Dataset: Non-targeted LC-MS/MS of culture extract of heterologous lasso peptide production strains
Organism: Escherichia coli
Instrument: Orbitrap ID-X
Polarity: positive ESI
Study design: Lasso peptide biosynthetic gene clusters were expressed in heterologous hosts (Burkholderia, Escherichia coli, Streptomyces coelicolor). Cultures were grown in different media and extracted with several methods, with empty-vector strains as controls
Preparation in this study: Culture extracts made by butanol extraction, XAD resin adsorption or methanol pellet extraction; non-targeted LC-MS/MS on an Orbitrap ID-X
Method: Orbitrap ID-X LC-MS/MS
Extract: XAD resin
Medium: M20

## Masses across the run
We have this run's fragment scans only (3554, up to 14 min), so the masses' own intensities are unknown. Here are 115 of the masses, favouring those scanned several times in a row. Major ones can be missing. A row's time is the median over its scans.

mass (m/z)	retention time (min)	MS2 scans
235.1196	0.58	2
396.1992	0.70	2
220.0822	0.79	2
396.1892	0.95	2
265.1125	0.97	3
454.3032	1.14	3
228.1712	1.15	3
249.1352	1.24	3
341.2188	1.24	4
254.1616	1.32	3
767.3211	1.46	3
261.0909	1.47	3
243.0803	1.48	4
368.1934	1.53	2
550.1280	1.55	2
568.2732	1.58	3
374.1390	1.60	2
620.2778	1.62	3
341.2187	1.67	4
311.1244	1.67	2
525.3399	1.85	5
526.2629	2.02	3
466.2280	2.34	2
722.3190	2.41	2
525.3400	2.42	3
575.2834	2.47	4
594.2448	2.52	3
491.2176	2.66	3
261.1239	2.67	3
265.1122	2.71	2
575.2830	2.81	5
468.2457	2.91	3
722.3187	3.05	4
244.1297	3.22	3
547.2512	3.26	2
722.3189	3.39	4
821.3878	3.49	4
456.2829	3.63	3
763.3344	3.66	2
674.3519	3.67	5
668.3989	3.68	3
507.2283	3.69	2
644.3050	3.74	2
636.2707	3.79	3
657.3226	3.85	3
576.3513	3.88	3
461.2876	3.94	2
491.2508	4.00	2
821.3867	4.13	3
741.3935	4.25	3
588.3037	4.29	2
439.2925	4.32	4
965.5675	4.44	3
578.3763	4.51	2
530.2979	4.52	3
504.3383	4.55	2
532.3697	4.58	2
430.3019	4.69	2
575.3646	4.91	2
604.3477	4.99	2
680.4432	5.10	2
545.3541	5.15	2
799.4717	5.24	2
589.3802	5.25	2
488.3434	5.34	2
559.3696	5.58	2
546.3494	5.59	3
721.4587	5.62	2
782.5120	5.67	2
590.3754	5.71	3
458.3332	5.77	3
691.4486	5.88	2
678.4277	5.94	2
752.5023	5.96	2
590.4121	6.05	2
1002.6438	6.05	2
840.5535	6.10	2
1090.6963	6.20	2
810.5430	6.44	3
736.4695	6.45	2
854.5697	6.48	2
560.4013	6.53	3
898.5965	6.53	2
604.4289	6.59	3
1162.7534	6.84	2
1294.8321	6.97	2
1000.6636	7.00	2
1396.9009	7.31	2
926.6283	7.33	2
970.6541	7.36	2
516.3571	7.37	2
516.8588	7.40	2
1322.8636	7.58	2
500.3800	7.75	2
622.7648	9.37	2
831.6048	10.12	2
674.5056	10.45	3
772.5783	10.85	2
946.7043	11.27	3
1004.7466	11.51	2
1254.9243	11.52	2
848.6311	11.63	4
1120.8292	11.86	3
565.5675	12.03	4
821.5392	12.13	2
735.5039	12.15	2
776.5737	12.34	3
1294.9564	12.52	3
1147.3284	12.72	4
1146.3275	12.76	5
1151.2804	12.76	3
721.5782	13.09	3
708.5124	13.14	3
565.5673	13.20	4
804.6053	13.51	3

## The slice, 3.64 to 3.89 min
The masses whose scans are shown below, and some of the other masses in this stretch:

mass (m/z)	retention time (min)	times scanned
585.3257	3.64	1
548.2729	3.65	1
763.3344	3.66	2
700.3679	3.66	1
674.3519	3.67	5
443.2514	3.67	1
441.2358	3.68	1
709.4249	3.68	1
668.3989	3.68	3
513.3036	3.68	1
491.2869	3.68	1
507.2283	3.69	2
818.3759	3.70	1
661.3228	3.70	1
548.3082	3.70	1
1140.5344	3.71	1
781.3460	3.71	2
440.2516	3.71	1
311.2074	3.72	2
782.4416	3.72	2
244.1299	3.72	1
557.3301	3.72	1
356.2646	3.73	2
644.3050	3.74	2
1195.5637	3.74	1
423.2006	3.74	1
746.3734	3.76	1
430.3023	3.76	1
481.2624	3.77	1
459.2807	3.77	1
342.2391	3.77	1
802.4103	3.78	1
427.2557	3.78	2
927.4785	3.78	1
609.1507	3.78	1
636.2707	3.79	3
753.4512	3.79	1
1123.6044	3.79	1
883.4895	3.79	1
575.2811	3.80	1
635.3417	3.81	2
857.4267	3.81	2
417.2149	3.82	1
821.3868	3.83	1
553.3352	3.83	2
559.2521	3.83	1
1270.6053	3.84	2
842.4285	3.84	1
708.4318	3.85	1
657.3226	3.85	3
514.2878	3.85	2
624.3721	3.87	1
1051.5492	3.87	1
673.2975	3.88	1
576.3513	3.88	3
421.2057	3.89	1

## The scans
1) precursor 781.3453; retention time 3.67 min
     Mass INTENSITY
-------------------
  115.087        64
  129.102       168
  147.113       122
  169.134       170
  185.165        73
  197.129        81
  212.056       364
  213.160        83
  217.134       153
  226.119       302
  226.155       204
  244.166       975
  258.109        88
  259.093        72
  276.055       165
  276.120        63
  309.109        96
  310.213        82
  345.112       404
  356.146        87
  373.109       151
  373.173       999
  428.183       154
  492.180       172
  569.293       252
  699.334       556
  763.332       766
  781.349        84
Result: Neutral losses: H2O to 763.332. Fragments with one fitting formula: 169.134 C9H17N2O+, 147.113 C6H15N2O2+, 129.102 C6H13N2O+, 115.087 C5H11N2O+. Formula: undetermined. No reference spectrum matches.

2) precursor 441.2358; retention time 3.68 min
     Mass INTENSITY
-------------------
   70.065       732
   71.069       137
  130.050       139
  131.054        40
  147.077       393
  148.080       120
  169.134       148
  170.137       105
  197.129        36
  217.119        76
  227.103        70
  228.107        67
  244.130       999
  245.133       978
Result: Fragments with one fitting formula: 169.134 C9H17N2O+, 147.077 C5H11N2O3+, 130.050 C5H8NO3+, 70.065 C4H8N+. Possible markers: 70.065 (proline immonium). Formula: undetermined. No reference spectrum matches.

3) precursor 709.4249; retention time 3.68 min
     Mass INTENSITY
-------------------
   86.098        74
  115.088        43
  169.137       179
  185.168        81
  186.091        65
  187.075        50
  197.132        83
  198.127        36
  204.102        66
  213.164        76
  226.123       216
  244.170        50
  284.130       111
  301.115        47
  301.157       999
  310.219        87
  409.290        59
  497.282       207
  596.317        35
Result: Likely formula C33H56N8O9 ([M+H]+, ion C33H57N8O9+). Likely class: Polypeptides.

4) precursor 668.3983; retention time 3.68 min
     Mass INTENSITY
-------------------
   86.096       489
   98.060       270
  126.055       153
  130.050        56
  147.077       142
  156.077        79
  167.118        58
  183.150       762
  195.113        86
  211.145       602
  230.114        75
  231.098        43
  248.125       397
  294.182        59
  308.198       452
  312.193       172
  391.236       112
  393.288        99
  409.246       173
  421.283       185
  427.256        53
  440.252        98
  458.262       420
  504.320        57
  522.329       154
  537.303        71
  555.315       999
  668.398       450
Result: Fragments: 211.145 C11H19N2O2+, 183.150 C10H19N2O+. [M+H]+ of C31H53N7O9; a weak lead is CCC(C)C(N)C(=O)N1CCCC1C(=O)N1CCCC1C(=O)NC(CC(C)C)C(=O)NC(C(=O)NC(CCC(N)=O)C(=O)O)C(C)O or something close to it. Likely class: Polypeptides.
Candidates for C31H53N7O9 [M+H]+, with the chance of each:
- CCC(C)C(N)C(=O)N1CCCC1C(=O)N1CCCC1C(=O)NC(CC(C)C)C(=O)NC(C(=O)NC(CCC(N)=O)C(=O)O)C(C)O: 24%
- none of these: 76%

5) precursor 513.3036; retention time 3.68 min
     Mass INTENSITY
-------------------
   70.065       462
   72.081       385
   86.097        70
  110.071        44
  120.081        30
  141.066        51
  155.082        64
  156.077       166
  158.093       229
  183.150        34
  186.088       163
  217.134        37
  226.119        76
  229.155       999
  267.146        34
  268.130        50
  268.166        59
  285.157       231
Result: Fragment formulas: 285.157 C12H21N4O4+, 229.155 C11H21N2O3+, 158.093 C6H12N3O2+, 156.077 C6H10N3O2+, 72.081 C4H10N+, 70.065 C4H8N+. Tentative composition C23H41N6O7+.

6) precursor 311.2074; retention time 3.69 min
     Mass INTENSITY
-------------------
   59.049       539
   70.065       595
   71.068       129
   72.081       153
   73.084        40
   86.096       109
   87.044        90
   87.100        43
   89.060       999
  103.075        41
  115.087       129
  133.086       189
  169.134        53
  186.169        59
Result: Fragments with one fitting formula: 115.087 C5H11N2O+, 89.060 C4H9O2+, 72.081 C4H10N+, 70.065 C4H8N+, 59.049 C3H7O+. Possible markers: 89.060 (polyethylene glycol unit), 70.065 (proline immonium). Formula: undetermined. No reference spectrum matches.

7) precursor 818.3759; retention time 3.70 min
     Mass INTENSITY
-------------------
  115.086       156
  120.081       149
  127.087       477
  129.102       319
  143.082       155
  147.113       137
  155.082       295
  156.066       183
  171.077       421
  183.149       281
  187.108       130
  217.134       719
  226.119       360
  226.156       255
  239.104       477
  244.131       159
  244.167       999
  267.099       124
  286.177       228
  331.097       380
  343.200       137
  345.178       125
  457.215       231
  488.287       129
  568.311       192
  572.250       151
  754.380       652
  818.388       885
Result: Fragments with one fitting formula: 171.077 C7H11N2O3+, 156.066 C7H10NO3+, 155.082 C7H11N2O2+, 129.102 C6H13N2O+, 127.087 C6H11N2O+. Formula: undetermined. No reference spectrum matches.

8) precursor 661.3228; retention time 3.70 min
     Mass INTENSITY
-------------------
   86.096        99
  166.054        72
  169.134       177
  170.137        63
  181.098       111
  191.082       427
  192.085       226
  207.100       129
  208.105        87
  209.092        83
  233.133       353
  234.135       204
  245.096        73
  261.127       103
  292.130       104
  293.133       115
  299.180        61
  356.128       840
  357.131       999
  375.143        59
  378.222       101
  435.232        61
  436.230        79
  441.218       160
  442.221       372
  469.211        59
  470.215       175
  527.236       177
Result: Fragments with one fitting formula: 169.134 C9H17N2O+, 86.096 C5H12N+. Formula: undetermined. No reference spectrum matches.

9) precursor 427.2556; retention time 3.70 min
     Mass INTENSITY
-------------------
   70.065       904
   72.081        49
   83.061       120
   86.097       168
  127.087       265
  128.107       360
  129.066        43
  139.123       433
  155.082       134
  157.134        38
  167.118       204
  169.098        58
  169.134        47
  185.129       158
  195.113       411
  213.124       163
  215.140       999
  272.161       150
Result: Likely formula C20H34N4O6 ([M+H]+, ion C20H35N4O6+). Likely class: Polypeptides.
Candidates for C20H34N4O6 [M+H]+, with the chance of each:
- CC(=O)NC(CC(C)C)C(=O)NCC(=O)N1CCCC1C(=O)NC(C(=O)O)C(C)C (in silico): 12%
- none of these: 88%

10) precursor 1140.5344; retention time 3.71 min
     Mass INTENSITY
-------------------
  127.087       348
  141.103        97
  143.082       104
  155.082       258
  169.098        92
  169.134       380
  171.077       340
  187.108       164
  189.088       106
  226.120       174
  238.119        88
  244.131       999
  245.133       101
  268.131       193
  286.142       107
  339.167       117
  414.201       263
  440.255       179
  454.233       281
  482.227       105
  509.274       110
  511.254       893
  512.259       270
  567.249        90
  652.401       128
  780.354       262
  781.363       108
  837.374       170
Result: Fragments with one fitting formula: 171.077 C7H11N2O3+, 169.134 C9H17N2O+, 155.082 C7H11N2O2+, 143.082 C6H11N2O2+, 127.087 C6H11N2O+. Formula: undetermined. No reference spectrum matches.

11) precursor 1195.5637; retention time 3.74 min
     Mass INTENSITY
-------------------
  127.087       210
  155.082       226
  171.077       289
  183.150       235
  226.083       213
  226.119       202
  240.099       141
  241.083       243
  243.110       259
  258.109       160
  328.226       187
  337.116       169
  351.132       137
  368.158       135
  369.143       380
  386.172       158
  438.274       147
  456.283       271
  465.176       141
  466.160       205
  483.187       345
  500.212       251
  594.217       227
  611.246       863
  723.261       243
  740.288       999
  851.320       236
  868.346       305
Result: Fragments with one fitting formula: 171.077 C7H11N2O3+, 155.082 C7H11N2O2+, 127.087 C6H11N2O+. Formula: undetermined. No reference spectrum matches.

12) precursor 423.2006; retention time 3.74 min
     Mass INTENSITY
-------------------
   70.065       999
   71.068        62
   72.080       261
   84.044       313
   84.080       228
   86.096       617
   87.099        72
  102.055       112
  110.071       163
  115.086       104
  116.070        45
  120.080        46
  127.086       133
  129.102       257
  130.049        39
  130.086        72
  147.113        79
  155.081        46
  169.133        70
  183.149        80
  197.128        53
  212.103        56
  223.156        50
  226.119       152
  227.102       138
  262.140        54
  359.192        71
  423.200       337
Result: Fragments with one fitting formula: 129.102 C6H13N2O+, 86.096 C5H12N+, 84.044 C4H6NO+, 72.080 C4H10N+, 70.065 C4H8N+. Possible markers: 86.096 (leucine or isoleucine immonium), 84.044 (glutamate or glutamine fragment), 70.065 (proline immonium). Formula: undetermined. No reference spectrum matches.

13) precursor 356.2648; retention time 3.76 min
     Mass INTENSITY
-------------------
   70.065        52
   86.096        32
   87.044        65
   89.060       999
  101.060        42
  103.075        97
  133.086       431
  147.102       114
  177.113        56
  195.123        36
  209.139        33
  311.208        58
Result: Fragment formulas: 147.102 C7H15O3+, 103.075 C5H11O2+, 89.060 C4H9O2+, 87.044 C4H7O2+. Tentative composition C16H38NO7+. Likely class: Organooxygen compounds.

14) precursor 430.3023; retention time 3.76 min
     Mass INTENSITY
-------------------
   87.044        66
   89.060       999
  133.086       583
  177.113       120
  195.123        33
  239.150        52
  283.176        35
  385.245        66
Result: Tentative composition C19H44NO9+.
Candidates for C19H40O9 [M+NH4]+, with the chance of each:
- CC(C)OCCOCCOCCOCCOCCOCCOCCOCCO: 12%
- CCCOCCOCCOCCOCCOCCOCCOCCOCCO: 4%
- none of these: 84%

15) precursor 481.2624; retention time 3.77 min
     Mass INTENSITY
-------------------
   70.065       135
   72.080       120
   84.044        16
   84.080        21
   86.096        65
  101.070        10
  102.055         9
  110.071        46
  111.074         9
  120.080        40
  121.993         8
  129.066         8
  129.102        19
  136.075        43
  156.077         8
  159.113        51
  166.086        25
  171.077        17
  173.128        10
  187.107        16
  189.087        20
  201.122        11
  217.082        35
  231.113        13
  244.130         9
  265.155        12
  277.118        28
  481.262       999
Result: Fragments with one fitting formula: 159.113 C7H15N2O2+, 110.071 C5H8N3+, 86.096 C5H12N+, 72.080 C4H10N+, 70.065 C4H8N+. Possible markers: 110.071 (histidine immonium), 86.096 (leucine or isoleucine immonium), 70.065 (proline immonium). Formula: undetermined. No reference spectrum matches.

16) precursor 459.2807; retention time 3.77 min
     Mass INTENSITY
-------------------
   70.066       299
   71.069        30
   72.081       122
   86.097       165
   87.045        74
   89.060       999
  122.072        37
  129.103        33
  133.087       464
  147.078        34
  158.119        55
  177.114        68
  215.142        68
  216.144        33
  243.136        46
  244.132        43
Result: Tentative composition C21H39N4O7+. A better scan would help confirm this.

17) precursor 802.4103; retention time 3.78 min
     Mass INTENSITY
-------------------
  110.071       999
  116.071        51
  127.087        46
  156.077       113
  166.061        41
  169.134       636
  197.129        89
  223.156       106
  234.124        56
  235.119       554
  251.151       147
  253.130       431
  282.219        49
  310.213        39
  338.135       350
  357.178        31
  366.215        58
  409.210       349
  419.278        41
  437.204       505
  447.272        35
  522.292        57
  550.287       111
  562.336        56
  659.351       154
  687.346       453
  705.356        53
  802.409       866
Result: Likely formula C37H55N9O11 ([M+H]+, ion C37H56N9O11+).

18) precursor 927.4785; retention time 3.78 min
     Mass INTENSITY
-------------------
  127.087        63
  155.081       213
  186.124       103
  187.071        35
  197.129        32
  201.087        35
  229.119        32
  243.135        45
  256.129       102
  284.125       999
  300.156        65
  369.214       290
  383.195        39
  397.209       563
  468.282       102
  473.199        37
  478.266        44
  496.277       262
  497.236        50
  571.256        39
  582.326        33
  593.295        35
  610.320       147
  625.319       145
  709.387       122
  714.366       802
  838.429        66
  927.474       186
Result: Tentative composition C40H67N10O15+.

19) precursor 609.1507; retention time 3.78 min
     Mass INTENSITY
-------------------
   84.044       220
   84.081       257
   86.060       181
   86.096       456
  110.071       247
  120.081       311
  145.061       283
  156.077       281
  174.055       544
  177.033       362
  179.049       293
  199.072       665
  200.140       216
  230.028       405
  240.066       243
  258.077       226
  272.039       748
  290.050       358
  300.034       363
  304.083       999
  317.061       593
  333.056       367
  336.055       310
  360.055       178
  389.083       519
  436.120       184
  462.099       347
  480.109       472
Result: Fragments with one fitting formula: 156.077 C6H10N3O2+, 145.061 C5H9N2O3+, 120.081 C8H10N+, 86.096 C5H12N+, 84.081 C5H10N+. Possible markers: 120.081 (phenylalanine immonium), 86.096 (leucine or isoleucine immonium), 84.081 (lysine or pipecolate immonium). Formula: undetermined. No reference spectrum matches.

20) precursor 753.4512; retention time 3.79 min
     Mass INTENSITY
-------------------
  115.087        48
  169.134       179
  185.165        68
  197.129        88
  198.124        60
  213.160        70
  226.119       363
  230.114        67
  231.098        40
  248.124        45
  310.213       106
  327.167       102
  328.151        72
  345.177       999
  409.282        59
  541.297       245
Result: Assigned ions: 541.297 C24H41N6O8+, 310.213 C16H28N3O3+, 226.119 C10H16N3O3+, 169.134 C9H17N2O+. Likely formula C35H60N8O10 ([M+H]+, ion C35H61N8O10+).
Candidates for C35H60N8O10 [M+H]+, with the chance of each:
- CC(C)CC(NC(=O)C(N)C(C)C)C(=O)N1CCCC1C(=O)NC(C(=O)N1CCCC1C(=O)NC(CCC(N)=O)C(=O)NC(C(=O)O)C(C)O)C(C)C (in silico): 6%
- CCC(C)C(NC(=O)C(N)C(C)C)C(=O)N1CCCC1C(=O)NC(C(=O)N1CCCC1C(=O)NC(CCC(N)=O)C(=O)NC(C(=O)O)C(C)O)C(C)C (in silico): 4%
- none of these: 90%

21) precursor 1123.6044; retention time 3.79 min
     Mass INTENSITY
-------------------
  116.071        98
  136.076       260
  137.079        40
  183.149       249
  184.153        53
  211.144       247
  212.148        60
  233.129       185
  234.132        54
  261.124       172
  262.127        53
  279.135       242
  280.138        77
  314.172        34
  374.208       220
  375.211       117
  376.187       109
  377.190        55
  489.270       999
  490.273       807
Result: Fragments with one fitting formula: 136.076 C8H10NO+, 116.071 C5H10NO2+. Possible markers: 136.076 (tyrosine immonium). Formula: undetermined. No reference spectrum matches.

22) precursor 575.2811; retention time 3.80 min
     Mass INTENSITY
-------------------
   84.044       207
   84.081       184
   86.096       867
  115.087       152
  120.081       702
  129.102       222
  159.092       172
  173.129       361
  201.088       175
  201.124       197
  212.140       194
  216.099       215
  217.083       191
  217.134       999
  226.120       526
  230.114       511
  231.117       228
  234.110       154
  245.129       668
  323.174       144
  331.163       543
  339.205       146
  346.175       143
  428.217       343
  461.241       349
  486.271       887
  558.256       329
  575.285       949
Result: Tentative composition C27H39N6O8+. A better scan would help confirm this.

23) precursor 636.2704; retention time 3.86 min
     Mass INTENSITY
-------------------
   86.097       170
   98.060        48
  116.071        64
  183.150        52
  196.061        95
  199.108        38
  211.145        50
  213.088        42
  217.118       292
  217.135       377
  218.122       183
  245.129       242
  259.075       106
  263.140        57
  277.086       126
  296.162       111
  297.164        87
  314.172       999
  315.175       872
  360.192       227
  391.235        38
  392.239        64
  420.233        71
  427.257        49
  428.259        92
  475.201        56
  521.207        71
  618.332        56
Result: Likely formula C29H41N5O9S ([M+H]+, ion C29H42N5O9S+). Likely class: Polypeptides.

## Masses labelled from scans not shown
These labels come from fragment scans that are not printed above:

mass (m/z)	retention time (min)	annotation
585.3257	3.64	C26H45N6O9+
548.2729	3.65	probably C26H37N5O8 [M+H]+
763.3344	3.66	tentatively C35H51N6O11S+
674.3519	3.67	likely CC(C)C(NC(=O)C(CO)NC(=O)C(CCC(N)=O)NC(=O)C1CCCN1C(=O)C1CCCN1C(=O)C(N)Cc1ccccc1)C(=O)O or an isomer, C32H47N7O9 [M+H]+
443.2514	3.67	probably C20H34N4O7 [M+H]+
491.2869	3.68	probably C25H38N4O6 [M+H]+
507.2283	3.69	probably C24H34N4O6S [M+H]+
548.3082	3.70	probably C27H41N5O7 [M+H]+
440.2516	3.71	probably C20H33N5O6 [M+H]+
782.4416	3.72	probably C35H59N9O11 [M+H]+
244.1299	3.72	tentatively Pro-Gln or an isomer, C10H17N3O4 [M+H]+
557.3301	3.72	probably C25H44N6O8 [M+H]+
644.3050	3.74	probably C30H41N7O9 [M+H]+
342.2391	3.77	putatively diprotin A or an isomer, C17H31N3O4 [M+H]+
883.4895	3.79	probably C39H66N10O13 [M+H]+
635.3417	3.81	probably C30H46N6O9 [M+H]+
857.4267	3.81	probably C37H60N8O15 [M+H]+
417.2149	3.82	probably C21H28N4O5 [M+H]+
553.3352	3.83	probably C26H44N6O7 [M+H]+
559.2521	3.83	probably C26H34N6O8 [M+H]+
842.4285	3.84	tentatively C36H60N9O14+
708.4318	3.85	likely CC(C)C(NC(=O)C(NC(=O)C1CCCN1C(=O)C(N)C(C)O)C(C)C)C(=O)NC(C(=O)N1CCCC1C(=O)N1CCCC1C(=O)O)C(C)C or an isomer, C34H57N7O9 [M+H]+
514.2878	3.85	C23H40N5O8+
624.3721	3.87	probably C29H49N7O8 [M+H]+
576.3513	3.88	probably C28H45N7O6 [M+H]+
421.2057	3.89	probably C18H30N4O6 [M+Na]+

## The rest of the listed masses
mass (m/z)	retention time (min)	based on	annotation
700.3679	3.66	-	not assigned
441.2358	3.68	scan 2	not assigned
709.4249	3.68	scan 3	probably C33H56N8O9 [M+H]+
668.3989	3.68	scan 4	tentatively CCC(C)C(N)C(=O)N1CCCC1C(=O)N1CCCC1C(=O)NC(CC(C)C)C(=O)NC(C(=O)NC(CCC(N)=O)C(=O)O)C(C)O or an isomer, C31H53N7O9 [M+H]+
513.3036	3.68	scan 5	tentatively C23H41N6O7+
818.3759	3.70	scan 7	not assigned
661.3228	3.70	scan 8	not assigned
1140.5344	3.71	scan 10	not assigned
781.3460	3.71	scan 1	not assigned
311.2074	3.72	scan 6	not assigned
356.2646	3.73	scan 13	tentatively C16H38NO7+
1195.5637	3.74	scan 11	not assigned
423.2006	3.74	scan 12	not assigned
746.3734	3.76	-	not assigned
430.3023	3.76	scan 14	tentatively C19H44NO9+
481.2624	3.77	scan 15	not assigned
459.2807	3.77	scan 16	tentatively C21H39N4O7+
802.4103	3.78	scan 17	probably C37H55N9O11 [M+H]+
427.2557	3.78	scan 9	probably C20H34N4O6 [M+H]+
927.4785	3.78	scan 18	tentatively C40H67N10O15+
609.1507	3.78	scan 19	not assigned
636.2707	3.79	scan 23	probably C29H41N5O9S [M+H]+
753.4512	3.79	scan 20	probably C35H60N8O10 [M+H]+
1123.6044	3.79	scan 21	not assigned
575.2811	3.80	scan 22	tentatively C27H39N6O8+
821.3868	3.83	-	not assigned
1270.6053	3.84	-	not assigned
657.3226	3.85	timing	probably [M+Na]+ of the molecule that gives 635.3417 (C30H46N6O9)
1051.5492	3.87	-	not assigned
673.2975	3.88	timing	probably [M+K]+ of the molecule that gives 635.3417 (C30H46N6O9)

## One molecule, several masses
- At 3.81 min, 3 masses probably come from one molecule, C30H46N6O9: 635.3417 [M+H]+, 657.3226 [M+Na]+ and 673.2975 [M+K]+.